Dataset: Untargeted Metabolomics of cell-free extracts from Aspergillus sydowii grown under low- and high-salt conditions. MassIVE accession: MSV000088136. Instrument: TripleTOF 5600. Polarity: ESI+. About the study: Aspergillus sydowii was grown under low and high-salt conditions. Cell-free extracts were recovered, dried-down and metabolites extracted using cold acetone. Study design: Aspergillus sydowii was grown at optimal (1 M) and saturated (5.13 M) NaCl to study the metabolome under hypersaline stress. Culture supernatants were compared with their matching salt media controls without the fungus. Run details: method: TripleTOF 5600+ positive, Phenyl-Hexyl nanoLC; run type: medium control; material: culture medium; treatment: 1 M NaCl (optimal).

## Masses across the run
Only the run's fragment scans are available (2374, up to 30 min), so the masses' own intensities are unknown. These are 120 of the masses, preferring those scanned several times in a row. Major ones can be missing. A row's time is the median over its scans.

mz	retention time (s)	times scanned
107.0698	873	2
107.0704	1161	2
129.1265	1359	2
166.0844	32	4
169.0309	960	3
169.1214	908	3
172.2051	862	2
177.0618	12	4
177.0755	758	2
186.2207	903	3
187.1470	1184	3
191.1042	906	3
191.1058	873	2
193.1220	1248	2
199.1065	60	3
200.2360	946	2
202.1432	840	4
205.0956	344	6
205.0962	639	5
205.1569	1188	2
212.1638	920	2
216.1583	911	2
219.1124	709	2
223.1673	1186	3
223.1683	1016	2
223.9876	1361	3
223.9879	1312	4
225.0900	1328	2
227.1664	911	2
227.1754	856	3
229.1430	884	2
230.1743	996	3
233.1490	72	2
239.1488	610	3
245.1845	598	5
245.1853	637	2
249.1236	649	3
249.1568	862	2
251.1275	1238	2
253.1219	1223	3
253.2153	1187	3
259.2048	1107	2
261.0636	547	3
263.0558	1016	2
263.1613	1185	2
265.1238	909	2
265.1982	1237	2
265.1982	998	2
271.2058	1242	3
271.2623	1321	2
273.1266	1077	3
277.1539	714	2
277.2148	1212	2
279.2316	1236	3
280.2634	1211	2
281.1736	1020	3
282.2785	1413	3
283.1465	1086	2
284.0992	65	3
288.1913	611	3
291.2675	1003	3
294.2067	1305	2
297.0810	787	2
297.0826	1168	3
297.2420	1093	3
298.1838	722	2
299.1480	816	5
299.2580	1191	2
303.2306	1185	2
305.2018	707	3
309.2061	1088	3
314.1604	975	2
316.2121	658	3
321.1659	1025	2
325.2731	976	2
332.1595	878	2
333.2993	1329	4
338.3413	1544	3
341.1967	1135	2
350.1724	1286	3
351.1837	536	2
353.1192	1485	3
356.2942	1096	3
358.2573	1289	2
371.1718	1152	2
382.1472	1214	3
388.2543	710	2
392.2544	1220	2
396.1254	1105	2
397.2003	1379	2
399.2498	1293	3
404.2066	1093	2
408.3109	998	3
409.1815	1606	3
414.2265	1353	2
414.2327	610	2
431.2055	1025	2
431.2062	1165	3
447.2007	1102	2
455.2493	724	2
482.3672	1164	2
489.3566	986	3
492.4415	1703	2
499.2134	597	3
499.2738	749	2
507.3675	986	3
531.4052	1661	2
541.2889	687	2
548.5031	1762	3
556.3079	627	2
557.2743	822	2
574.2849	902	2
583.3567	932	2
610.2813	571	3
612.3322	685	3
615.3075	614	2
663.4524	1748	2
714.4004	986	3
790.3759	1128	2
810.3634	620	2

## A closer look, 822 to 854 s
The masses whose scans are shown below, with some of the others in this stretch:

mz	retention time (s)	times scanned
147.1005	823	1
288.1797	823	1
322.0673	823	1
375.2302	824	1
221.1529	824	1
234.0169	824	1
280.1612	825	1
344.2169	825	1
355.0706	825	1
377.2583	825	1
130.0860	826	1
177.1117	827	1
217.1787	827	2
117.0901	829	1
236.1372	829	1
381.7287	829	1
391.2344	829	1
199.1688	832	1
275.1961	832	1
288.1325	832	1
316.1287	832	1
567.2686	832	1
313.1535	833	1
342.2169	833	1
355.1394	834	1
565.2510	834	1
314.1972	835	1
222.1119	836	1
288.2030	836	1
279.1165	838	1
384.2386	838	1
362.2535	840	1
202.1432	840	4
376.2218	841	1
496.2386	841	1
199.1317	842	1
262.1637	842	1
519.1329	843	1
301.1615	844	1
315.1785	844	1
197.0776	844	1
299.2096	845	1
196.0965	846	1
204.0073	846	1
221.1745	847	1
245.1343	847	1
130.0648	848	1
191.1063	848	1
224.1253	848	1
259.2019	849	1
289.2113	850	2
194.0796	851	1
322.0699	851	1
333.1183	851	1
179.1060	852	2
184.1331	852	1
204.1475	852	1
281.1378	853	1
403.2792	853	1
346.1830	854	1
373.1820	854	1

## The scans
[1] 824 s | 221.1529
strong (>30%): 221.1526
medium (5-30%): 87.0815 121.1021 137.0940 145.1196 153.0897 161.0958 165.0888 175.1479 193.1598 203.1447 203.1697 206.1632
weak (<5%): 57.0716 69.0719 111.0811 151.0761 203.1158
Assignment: Ion C14H21O2+, likely [M+H]+ of C14H20O2; structure open.
Chance of each structure for C14H20O2 [M+H]+:
- 0.16 2,6-Di-tert-butyl-1,4-benzoquinone, CC(C)(C)C1=CC(=O)C=C(C(C)(C)C)C1=O
- 0.11 3,5-Di-tert-butyl-o-benzoquinone, CC(C)(C)C1=CC(=O)C(=O)C(C(C)(C)C)=C1
- 0.05 CC(C)(C)C1=CC(=O)C(C(C)(C)C)=CC1=O
- 0.68 none of these

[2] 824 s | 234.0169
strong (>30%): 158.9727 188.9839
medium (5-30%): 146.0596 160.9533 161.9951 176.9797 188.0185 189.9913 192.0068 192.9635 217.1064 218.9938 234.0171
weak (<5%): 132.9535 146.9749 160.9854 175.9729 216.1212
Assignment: Reads as inorganic or metal-containing ion.

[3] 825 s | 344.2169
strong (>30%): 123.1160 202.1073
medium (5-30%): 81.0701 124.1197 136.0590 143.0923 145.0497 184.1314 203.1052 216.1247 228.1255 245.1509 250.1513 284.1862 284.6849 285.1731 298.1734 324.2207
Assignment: Tentative formulas, best first: C16H30N3O5+, score 0.09. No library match.

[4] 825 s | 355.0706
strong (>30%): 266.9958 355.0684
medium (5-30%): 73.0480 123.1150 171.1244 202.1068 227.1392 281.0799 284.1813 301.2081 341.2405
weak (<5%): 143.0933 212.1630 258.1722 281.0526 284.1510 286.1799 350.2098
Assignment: Reads as siloxane background ion. This scan alone may not settle the call.

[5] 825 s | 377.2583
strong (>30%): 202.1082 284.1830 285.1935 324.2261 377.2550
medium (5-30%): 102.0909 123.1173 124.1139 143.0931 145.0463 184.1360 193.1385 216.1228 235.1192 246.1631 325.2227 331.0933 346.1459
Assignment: Small ions: 124.1139 C8H14N+. No formula scored well. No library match.

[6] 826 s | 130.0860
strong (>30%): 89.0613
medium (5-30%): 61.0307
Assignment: Composition C6H12NO2+; not identified further.

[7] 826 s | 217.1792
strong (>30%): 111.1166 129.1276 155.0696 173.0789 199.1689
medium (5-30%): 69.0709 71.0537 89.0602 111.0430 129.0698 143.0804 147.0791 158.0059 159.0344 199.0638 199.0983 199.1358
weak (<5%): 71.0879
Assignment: Ion C12H25O3+, likely [M+H]+ of C12H24O3; structure open.
Chance of each structure for C12H24O3 [M+H]+:
- 0.20 CC(C)C(=O)OCC(C)(C)C(O)C(C)C
- 0.03 3-hydroxy-2,4,4-trimethylpentyl 2-methylpropanoate, CC(C)C(=O)OCC(C)C(O)C(C)(C)C
- 0.03 Propanoic acid, 2-methyl-, 2-ethyl-3-hydroxyhexyl ester, CCCC(O)C(CC)COC(=O)C(C)C
- 0.74 none of these

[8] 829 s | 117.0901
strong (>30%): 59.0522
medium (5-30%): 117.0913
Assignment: Tentative composition C6H13O2+. This scan alone may not settle the call. Some main peaks are unassigned, so the spectrum may be mixed.

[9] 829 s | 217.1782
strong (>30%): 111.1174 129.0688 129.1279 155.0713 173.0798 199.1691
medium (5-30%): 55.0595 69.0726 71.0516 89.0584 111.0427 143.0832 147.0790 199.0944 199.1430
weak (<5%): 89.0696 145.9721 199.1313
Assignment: Ion C12H25O3+, likely [M+H]+ of C12H24O3; structure open.
Chance of each structure for C12H24O3 [M+H]+:
- 0.20 CC(C)C(=O)OCC(C)(C)C(O)C(C)C
- 0.03 3-hydroxy-2,4,4-trimethylpentyl 2-methylpropanoate, CC(C)C(=O)OCC(C)C(O)C(C)(C)C
- 0.03 Propanoic acid, 2-methyl-, 2-ethyl-3-hydroxyhexyl ester, CCCC(O)C(CC)COC(=O)C(C)C
- 0.74 none of these

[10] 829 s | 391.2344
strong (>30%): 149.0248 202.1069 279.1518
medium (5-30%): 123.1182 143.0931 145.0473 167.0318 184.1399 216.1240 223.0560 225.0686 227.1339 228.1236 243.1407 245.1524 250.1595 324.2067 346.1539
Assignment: Small ions: 123.1182 C9H15+. No formula scored well. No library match.

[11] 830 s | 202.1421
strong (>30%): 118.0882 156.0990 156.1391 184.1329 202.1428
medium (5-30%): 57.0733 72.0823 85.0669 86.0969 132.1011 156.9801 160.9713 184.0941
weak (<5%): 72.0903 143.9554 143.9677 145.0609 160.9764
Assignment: Ion C10H20NO3+, likely [M+H]+ of C10H19NO3; structure open. Class: Carboxylic acids and derivatives.

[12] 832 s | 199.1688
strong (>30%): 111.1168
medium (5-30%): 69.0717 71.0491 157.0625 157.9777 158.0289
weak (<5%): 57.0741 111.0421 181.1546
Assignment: Composition C12H23O2+; not identified further.

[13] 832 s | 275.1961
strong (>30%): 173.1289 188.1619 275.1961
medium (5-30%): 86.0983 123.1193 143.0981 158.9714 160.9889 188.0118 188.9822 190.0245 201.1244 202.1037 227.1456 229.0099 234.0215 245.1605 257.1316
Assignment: Ion C13H27N2O4+, likely [M+H]+ of C13H26N2O4; structure open.

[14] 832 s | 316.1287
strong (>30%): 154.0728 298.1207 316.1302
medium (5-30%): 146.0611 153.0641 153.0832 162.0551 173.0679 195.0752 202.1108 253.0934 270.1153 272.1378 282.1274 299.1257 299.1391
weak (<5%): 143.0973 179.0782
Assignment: Ion C16H18N3O4+, likely [M+H]+ of C16H17N3O4; structure open.
Chance of each structure for C16H17N3O4 [M+H]+:
- 0.11 Asperochramide D, O=C1NC(CC2(O)C(=O)Nc3ccccc32)C(=O)N2CCCC12
- 0.89 none of these

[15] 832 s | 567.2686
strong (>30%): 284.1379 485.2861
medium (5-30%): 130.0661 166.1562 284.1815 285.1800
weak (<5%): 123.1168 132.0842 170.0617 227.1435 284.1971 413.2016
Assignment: Composition C32H35N6O4+; not identified further. This scan alone may not settle the call.

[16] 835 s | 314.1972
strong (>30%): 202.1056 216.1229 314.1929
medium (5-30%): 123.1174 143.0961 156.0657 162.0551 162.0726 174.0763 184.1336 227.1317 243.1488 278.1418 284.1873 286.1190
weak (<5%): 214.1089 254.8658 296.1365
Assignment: Mass differences fit CH2O to 284.1873. Tentative formulas, best first: C16H28NO5+, score 0.32. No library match.

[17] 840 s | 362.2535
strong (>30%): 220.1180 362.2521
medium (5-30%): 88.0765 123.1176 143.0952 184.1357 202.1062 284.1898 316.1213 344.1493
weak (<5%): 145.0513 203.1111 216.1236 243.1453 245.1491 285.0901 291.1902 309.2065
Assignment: Tentative composition C18H36NO6+. The call may need more than this one scan.

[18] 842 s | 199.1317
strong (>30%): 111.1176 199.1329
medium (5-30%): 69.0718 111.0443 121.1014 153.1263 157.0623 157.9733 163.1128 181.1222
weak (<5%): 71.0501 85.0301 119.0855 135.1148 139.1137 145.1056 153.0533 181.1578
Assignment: Composition C11H19O3+; not identified further.

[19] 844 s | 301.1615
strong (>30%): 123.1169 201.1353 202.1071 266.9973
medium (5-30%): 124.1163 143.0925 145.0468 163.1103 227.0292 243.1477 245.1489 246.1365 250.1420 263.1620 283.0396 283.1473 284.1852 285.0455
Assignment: No formula scored well. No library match.

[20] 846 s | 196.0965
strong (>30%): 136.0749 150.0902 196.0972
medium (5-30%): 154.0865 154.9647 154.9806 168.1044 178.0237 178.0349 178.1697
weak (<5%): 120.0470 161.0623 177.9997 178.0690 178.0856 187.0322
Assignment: Mass differences fit CH2O2 to 150.0902, C2H4O2 to 136.0749. Tentative composition C10H14NO3+. This ion alone may not settle the call.

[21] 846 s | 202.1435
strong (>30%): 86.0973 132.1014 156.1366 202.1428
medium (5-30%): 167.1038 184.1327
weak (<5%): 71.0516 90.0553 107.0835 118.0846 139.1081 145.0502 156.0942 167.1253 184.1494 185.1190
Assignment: Composition C10H20NO3+; not identified further. Class: Carboxylic acids and derivatives.

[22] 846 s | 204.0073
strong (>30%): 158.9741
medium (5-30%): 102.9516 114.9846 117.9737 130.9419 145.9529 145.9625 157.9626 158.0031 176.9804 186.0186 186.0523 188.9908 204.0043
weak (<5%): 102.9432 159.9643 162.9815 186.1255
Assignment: Reads as inorganic or metal-containing ion. This scan alone may not settle the call.

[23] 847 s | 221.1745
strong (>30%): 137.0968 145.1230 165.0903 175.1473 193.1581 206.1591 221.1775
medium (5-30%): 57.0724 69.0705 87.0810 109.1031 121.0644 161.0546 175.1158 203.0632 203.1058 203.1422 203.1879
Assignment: No formula scored well. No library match.

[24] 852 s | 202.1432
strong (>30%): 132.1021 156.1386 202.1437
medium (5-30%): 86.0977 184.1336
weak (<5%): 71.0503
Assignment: Composition C10H20NO3+; not identified further.

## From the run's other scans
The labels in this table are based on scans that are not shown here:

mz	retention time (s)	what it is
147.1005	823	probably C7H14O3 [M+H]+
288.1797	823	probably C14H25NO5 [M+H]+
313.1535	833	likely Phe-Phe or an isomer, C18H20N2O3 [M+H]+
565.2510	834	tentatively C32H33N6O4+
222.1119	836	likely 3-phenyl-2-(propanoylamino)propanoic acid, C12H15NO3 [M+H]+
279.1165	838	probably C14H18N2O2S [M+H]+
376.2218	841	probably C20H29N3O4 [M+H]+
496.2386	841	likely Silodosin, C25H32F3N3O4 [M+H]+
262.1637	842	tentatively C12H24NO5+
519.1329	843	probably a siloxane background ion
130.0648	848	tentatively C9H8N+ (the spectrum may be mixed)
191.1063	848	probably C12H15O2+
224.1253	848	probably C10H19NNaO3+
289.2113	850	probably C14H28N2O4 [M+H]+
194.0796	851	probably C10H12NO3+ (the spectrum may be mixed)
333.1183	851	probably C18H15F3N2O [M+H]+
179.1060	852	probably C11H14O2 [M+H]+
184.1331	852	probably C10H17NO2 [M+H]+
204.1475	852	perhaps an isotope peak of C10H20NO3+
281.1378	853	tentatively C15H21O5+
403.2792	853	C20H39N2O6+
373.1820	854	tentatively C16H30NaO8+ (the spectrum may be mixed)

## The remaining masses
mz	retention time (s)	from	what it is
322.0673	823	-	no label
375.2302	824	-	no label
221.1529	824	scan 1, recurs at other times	probably C14H20O2 [M+H]+ (perhaps background, or a peak's tail)
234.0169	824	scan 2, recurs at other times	probably an inorganic or metal-containing ion (perhaps background, or a peak's tail)
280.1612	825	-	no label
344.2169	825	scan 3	no label
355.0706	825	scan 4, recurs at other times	probably a siloxane background ion (perhaps background, or a peak's tail)
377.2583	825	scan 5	no label
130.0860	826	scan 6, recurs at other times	C6H12NO2+ (perhaps background, or a peak's tail)
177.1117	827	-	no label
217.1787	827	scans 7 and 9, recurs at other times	probably C12H24O3 [M+H]+ (perhaps background, or a peak's tail)
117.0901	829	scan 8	tentatively C6H13O2+ (the spectrum may be mixed)
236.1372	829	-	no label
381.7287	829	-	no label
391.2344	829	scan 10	no label
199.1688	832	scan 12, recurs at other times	C12H23O2+ (perhaps background, or a peak's tail)
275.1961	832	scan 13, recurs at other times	probably C13H26N2O4 [M+H]+ (perhaps background, or a peak's tail)
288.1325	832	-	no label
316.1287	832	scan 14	probably C16H17N3O4 [M+H]+
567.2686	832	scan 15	probably C32H35N6O4+
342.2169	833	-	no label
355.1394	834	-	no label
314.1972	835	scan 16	no label
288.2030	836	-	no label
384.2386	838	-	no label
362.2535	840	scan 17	tentatively C18H36NO6+
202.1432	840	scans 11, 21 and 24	probably C10H19NO3 [M+H]+
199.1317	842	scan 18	C11H19O3+
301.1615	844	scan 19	no label
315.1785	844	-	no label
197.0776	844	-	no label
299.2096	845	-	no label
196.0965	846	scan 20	tentatively C10H14NO3+
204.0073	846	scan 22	probably an inorganic or metal-containing ion
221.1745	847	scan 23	no label
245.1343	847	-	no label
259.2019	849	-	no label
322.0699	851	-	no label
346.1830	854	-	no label